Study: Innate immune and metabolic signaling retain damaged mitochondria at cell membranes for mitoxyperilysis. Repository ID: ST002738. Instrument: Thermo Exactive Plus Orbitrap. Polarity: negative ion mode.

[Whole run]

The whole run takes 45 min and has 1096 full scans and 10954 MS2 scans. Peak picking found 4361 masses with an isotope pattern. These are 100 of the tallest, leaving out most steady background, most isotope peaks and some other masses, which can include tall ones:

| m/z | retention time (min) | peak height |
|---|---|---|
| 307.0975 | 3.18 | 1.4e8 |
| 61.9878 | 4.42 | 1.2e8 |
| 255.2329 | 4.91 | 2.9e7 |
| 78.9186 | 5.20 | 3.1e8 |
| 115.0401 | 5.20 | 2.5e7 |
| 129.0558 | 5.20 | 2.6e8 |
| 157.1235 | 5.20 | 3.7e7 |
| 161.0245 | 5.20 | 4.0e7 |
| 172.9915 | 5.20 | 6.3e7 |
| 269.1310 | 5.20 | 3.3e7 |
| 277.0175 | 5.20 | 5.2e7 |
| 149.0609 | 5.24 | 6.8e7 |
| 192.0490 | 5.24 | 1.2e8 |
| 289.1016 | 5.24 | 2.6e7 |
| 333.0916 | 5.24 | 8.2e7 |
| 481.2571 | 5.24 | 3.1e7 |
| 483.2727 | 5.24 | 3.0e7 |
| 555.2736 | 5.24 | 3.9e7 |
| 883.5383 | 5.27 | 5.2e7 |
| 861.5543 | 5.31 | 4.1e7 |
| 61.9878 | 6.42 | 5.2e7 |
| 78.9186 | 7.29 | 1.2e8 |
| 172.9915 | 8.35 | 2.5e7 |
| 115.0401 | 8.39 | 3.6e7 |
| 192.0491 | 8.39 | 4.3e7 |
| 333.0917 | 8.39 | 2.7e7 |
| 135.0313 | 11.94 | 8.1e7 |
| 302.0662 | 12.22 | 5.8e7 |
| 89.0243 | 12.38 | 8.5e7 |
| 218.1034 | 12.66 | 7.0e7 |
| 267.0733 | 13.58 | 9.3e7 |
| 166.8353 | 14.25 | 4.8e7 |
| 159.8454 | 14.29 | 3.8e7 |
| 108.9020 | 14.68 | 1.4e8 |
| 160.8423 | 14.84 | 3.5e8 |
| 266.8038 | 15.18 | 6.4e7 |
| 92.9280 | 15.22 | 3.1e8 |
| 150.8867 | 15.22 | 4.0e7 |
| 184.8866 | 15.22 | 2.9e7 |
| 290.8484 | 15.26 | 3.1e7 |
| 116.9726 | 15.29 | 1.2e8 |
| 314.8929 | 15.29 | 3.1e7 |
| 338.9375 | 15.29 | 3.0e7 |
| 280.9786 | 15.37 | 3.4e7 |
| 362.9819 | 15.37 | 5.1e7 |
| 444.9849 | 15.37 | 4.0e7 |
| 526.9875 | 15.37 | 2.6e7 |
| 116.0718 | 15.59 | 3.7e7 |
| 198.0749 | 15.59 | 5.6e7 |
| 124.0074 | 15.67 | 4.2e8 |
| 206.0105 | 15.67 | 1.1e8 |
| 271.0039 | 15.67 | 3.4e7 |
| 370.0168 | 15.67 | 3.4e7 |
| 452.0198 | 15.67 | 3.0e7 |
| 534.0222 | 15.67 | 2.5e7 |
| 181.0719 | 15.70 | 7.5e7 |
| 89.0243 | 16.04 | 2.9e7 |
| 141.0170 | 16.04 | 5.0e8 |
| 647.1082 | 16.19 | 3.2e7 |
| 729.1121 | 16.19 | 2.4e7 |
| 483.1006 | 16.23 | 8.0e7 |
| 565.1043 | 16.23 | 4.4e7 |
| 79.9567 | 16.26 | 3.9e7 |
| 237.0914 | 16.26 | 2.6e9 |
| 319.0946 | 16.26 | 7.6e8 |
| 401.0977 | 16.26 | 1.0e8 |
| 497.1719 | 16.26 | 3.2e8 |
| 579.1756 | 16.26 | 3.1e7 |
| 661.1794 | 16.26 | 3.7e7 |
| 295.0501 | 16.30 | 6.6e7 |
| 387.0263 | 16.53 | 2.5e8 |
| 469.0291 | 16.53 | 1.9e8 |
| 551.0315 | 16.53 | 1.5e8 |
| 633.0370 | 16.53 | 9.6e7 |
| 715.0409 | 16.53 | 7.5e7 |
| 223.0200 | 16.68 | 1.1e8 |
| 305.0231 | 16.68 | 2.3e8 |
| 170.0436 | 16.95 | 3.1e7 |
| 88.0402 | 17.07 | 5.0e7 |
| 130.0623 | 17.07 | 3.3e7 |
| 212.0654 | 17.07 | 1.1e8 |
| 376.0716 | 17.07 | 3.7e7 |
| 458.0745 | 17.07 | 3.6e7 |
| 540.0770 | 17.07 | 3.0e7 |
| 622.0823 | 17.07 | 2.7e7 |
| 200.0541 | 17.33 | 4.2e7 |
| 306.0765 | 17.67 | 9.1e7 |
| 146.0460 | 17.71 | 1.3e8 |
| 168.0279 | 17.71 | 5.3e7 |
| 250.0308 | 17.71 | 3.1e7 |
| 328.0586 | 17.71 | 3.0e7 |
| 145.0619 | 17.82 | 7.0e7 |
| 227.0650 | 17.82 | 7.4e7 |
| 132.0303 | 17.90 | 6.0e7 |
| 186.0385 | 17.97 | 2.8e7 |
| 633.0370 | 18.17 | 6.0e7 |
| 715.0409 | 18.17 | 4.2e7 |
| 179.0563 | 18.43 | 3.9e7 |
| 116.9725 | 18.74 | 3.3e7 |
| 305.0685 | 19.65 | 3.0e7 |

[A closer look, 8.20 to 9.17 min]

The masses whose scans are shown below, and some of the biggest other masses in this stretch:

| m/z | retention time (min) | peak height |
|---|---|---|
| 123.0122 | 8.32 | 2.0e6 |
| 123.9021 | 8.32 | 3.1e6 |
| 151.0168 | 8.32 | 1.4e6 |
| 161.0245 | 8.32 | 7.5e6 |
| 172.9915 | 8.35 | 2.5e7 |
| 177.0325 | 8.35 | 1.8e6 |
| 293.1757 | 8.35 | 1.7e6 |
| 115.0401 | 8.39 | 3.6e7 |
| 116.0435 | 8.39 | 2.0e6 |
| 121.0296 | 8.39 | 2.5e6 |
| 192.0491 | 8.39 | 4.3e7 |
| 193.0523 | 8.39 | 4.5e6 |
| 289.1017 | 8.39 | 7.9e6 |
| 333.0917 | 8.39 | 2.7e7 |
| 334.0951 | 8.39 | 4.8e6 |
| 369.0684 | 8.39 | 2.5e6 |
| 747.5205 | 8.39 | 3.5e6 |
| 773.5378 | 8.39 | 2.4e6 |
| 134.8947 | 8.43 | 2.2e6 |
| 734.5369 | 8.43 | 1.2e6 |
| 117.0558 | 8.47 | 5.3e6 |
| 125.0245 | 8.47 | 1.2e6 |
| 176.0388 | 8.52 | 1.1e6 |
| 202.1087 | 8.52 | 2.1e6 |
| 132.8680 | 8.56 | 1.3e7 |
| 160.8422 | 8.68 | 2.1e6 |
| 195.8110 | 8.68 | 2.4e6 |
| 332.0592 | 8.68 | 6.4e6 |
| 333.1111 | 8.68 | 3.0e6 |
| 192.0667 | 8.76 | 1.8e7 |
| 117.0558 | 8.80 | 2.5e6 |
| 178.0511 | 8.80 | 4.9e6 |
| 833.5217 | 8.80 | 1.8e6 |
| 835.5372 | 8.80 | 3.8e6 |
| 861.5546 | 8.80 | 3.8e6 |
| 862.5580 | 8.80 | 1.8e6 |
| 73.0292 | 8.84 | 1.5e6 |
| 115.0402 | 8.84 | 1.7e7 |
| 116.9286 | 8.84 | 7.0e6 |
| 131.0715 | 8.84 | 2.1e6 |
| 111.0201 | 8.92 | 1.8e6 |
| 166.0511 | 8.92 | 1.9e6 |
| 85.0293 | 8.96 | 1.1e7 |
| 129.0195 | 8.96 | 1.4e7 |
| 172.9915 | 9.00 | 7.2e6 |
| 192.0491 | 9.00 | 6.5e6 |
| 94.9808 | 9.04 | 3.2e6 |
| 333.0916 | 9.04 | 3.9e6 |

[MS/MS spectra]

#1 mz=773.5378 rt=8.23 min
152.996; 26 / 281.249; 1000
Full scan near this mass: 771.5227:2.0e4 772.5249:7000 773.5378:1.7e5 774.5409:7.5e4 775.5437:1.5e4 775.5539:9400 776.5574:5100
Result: Ion C42H78O10P-, likely [M-H]- of C42H79O10P; structure open. Estimated probability 0.93. Class: Glycerophospholipids.
Fragment ions: 281.249 C18H33O2-

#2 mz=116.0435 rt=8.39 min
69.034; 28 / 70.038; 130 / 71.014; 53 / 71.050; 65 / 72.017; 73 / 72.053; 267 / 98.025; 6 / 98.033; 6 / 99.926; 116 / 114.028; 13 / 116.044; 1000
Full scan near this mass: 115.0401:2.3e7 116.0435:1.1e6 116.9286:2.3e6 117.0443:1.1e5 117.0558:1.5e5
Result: Ion formula C5H7O3-; adduct and structure open. What was isolated is the M+1 isotope of that ion.

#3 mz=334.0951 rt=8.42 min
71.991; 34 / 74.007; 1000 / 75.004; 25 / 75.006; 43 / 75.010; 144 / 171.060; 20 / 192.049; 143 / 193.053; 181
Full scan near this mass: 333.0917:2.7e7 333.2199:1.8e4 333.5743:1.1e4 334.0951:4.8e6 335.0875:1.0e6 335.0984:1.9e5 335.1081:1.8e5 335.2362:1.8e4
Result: Likely Penicillin G, CC1(C)SC2C(NC(=O)Cc3ccccc3)C(=O)N2C1C(=O)O or a close isomer (C16H18N2O4S, [M-H]-). Estimated probability 0.84. Class: Peptidomimetics. What was isolated is the M+1 isotope of that ion.

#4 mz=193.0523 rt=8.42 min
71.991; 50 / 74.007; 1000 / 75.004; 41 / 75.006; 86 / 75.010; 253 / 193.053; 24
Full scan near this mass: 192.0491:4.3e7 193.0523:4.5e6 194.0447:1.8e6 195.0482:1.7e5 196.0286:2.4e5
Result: Ion C10H10NOS-, likely [M-H]- of C10H11NOS; structure open. Estimated probability 0.89. Class: Benzene and substituted derivatives. What was isolated is the M+1 isotope of that ion.

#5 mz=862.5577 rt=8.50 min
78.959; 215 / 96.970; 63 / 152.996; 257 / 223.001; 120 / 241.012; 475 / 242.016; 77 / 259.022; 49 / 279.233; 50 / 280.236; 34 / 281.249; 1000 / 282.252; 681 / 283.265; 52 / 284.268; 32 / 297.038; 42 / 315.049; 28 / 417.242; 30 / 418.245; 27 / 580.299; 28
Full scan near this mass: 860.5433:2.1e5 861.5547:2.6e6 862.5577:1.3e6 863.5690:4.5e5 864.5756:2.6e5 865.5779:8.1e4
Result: Probably PI 36:2, C45H83O13P, as [M-H]-. What was isolated is the M+1 isotope of that ion. Estimated probability 0.81.

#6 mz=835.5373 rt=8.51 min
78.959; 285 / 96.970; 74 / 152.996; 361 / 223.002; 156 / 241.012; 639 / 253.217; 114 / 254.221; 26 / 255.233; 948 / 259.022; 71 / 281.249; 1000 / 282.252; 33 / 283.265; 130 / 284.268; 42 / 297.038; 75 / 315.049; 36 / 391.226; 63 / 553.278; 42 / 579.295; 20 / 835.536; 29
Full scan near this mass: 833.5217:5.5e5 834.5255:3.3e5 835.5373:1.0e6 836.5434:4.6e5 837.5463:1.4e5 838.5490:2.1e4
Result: Lipid: PI 16:0_18:1 (C43H81O13P, [M-H]-).
Fragment ions: 78.959 O3P-; 96.970 H2O4P-; 152.996 C3H6O5P-; 223.002 C6H8O7P-; 241.012 C6H10O8P-; 253.217 C16H29O2-; 255.233 C16H31O2-; 259.022 C6H12O9P-; 281.249 C18H33O2-; 283.265 C18H35O2-; 297.038 C9H14O9P-; 391.226 C19H36O6P-; 553.278 C25H46O11P-; 835.536 precursor

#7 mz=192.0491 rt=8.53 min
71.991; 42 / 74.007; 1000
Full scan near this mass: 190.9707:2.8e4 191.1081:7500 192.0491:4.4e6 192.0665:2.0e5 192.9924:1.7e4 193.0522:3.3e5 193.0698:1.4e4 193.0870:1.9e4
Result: Ion C10H10NOS-, likely [M-H]- of C10H11NOS; structure open. Estimated probability 0.97. Class: Benzene and substituted derivatives.
Fragment ions: 71.991 C2H2NS-; 74.007 C2H4NS-
Structure candidates for C10H11NOS [M-H]-, most likely first: N-ethanethioyl-2-phenylacetamide, CC(=S)NC(=O)Cc1ccccc1 (0.20); O=C(Cc1ccccc1)NC=CS (in silico) (0.10); something else (0.70)

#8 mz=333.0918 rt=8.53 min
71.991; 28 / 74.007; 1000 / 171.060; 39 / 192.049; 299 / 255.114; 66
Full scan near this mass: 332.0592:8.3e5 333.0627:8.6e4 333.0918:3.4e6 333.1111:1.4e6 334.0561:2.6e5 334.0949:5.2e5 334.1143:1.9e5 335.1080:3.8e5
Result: [M-H]- of Penicillin G (C16H18N2O4S); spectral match. CC1(C)SC2C(NC(=O)Cc3ccccc3)C(=O)N2C1C(=O)O. Class: Carboxylic acids and derivatives.
Fragment ions: 71.991 C2H2NS-; 74.007 C2H4NS-; 171.060 C7H11N2OS-; 192.049 C10H10NOS-

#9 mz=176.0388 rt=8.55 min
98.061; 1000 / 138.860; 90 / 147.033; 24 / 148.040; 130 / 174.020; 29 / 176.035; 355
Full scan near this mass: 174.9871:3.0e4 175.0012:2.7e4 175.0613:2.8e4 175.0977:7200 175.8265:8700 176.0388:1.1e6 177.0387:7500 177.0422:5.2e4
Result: Small ions: 98.061 C5H8NO-. Candidate ion formulas, none certain: C6H10NO3S- 0.65. If right, neutral C6H11NO3S, [M-H]-. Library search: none.

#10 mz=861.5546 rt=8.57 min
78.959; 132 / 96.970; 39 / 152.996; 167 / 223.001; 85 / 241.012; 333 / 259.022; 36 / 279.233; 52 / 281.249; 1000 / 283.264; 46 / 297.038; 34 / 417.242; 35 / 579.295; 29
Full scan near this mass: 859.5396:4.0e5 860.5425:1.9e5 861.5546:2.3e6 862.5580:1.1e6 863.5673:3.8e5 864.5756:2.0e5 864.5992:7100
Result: Ion C45H82O13P-, likely [M-H]- of C45H83O13P; structure open. Estimated probability 0.99. Class: Glycerophospholipids.
Fragment ions: 78.959 O3P-; 152.996 C3H6O5P-; 223.001 C6H8O7P-; 241.012 C6H10O8P-; 279.233 C18H31O2-; 281.249 C18H33O2-; 283.264 C18H35O2-

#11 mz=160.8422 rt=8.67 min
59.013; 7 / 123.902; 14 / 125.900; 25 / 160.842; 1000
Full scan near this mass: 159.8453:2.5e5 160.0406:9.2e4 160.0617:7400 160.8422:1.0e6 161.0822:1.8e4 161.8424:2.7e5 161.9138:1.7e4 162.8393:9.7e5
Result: Reads as inorganic or metal-containing ion. Estimated probability 0.80.

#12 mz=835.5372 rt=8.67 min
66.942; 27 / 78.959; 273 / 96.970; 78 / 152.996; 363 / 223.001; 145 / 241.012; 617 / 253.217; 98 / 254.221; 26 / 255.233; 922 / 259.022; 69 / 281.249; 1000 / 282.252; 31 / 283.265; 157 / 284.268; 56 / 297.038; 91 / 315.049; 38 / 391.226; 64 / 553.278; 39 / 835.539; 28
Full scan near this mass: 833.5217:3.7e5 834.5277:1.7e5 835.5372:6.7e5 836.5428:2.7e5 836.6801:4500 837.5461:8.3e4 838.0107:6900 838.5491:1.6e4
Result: phosphatidylinositol; PI 16:0_18:1; C43H81O13P; [M-H]-.
Fragment ions: 78.959 O3P-; 96.970 H2O4P-; 152.996 C3H6O5P-; 223.001 C6H8O7P-; 241.012 C6H10O8P-; 253.217 C16H29O2-; 255.233 C16H31O2-; 259.022 C6H12O9P-; 281.249 C18H33O2-; 283.265 C18H35O2-; 297.038 C9H14O9P-; 391.226 C19H36O6P-; 835.539 precursor

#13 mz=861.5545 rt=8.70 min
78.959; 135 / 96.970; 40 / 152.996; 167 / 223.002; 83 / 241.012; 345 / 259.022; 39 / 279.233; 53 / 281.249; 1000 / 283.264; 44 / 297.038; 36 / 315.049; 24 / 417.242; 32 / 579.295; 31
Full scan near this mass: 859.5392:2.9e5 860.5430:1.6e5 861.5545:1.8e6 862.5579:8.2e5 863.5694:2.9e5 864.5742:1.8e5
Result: phosphatidylinositol; PI 18:1_18:1; C45H83O13P; [M-H]-.
Fragment ions: 78.959 O3P-; 96.970 H2O4P-; 152.996 C3H6O5P-; 223.002 C6H8O7P-; 241.012 C6H10O8P-; 279.233 C18H31O2-; 281.249 C18H33O2-; 283.264 C18H35O2-

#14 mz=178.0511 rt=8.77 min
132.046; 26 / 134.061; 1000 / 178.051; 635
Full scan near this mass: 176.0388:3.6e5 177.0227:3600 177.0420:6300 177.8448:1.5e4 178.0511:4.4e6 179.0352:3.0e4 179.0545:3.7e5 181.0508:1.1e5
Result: Tentatively Hippuric acid, O=C(O)CNC(=O)c1ccccc1 or a related isomer (C9H9NO3, [M-H]-). Estimated probability 0.69.
Fragment ions: 134.061 C8H8NO- loss of CO2; 178.051 precursor
Structure candidates for C9H9NO3 [M-H]-, most likely first: Hippuric acid, O=C(O)CNC(=O)c1ccccc1 (0.35); something else (0.65)

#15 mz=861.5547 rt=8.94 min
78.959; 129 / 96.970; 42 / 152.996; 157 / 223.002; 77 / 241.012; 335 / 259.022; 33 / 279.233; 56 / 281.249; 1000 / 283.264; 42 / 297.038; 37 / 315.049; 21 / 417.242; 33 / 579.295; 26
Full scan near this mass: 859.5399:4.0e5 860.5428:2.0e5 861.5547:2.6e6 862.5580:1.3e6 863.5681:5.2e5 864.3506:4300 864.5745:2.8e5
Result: Ion C45H82O13P-, likely [M-H]- of C45H83O13P; structure open. Estimated probability 0.99. Class: Glycerophospholipids.
Fragment ions: 78.959 O3P-; 96.970 H2O4P-; 152.996 C3H6O5P-; 223.002 C6H8O7P-; 241.012 C6H10O8P-; 279.233 C18H31O2-; 281.249 C18H33O2-; 283.264 C18H35O2-

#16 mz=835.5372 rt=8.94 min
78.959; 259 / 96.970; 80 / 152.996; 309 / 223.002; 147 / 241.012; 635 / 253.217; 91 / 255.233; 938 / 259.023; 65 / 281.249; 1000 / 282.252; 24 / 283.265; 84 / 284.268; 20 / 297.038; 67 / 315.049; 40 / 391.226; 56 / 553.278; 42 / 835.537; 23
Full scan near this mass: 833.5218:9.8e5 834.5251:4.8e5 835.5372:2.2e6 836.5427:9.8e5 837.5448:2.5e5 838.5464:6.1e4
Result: Fragments are those of a phosphatidylinositol. Mass fits PI 16:0_18:1, C43H81O13P, as [M-H]-.
Fragment ions: 78.959 O3P-; 96.970 H2O4P-; 152.996 C3H6O5P-; 223.002 C6H8O7P-; 241.012 C6H10O8P-; 253.217 C16H29O2-; 255.233 C16H31O2-; 259.023 C6H12O9P-; 281.249 C18H33O2-; 283.265 C18H35O2-; 297.038 C9H14O9P-; 315.049 C9H16O10P-; 391.226 C19H36O6P-; 553.278 C25H46O11P-; 835.537 precursor

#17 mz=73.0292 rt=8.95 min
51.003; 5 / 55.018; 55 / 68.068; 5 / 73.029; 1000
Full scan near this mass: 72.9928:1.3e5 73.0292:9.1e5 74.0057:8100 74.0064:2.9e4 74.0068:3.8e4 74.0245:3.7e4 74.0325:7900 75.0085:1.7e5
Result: Tentative composition C3H5O2-. Estimated probability 0.52.
Fragment ions: 55.018 C3H3O- loss of H2O; 73.029 precursor
Structure candidates for C3H6O2 [M-H]-, most likely first: propionate, CCC(=O)O (0.41); something else (0.59)

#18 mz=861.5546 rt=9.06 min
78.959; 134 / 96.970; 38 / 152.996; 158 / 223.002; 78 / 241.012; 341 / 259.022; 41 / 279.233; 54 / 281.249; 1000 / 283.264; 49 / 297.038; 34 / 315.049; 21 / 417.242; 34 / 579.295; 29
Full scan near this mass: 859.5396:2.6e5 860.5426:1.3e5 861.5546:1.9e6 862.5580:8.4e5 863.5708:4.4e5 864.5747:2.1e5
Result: Ion C45H82O13P-, likely [M-H]- of C45H83O13P; structure open. Estimated probability 0.99. Class: Glycerophospholipids.
Fragment ions: 78.959 O3P-; 152.996 C3H6O5P-; 223.002 C6H8O7P-; 241.012 C6H10O8P-; 259.022 C6H12O9P-; 279.233 C18H31O2-; 281.249 C18H33O2-; 283.264 C18H35O2-

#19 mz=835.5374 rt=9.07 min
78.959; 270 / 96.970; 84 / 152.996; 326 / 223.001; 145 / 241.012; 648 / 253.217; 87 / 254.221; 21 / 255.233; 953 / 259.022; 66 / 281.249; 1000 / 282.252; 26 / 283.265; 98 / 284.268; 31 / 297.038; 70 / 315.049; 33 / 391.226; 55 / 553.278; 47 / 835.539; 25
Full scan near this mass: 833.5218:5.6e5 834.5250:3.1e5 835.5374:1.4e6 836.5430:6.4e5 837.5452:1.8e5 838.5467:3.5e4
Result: Level 3: PI 16:0_18:1 | C43H81O13P | [M-H]-.
Fragment ions: 78.959 O3P-; 96.970 H2O4P-; 152.996 C3H6O5P-; 223.001 C6H8O7P-; 241.012 C6H10O8P-; 253.217 C16H29O2-; 255.233 C16H31O2-; 259.022 C6H12O9P-; 281.249 C18H33O2-; 283.265 C18H35O2-; 297.038 C9H14O9P-; 391.226 C19H36O6P-; 553.278 C25H46O11P-; 835.539 precursor

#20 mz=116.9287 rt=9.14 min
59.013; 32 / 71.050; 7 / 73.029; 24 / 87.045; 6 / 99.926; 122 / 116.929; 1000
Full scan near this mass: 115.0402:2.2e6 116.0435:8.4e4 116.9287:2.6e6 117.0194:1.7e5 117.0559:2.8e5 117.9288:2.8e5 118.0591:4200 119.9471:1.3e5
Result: No formula scored well. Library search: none.

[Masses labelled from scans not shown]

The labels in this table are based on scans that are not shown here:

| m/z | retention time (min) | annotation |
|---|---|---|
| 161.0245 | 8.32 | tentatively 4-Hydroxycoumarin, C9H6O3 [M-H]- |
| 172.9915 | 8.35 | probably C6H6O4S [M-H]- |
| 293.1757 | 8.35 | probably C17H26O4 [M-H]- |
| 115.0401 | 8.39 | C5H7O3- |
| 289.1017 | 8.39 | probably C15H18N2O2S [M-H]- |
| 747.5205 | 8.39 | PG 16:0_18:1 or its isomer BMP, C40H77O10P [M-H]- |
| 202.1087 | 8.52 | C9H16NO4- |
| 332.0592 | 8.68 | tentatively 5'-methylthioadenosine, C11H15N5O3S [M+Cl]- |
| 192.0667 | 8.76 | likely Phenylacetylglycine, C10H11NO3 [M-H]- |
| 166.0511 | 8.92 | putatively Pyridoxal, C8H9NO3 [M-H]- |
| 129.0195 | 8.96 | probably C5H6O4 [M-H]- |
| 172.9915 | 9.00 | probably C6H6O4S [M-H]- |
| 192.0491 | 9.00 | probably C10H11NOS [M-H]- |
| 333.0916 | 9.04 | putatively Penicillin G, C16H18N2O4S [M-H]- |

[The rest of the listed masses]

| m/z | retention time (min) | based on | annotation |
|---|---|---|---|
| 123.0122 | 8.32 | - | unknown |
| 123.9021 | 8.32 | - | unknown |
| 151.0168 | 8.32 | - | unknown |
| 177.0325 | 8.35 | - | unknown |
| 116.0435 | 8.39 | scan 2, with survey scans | probably an isotope peak of 115.0401 |
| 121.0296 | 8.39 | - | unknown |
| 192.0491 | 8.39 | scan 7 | probably C10H11NOS [M-H]- |
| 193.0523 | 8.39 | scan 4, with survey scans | probably an isotope peak of 192.0491 |
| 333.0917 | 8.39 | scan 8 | putatively Penicillin G, C16H18N2O4S [M-H]- |
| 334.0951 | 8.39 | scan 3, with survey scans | probably an isotope peak of 333.0917 |
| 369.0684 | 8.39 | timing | probably [M+Cl]- of the molecule that gives 333.0917 (putatively Penicillin G) |
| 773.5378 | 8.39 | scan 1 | probably C42H79O10P [M-H]- |
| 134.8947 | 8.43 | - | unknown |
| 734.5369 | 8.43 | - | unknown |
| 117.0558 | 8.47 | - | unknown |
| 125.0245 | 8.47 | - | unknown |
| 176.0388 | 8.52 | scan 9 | unknown |
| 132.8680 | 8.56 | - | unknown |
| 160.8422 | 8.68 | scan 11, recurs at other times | probably an inorganic or metal-containing ion (perhaps background, or a peak's tail) |
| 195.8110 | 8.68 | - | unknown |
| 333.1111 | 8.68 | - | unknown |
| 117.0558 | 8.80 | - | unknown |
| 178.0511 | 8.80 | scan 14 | tentatively Hippuric acid or an isomer, C9H9NO3 [M-H]- |
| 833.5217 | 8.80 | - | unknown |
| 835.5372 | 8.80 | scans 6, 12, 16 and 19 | PI 16:0_18:1, C43H81O13P [M-H]- |
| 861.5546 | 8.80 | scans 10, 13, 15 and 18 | PI 18:1_18:1, C45H83O13P [M-H]- |
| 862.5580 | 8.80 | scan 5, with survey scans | probably an isotope peak of 861.5546 |
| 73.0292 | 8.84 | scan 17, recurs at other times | tentatively C3H5O2- (perhaps background, or a peak's tail) |
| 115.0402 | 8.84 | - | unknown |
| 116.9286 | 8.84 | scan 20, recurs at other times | unknown (perhaps background, or a peak's tail) |
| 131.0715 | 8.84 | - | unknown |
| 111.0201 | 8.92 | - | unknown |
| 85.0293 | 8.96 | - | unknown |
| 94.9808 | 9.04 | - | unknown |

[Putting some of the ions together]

- At 8.39 min, 2 masses probably come from one molecule, putatively Penicillin G (C16H18N2O4S): 333.0917 [M-H]- and 369.0684 [M+Cl]-.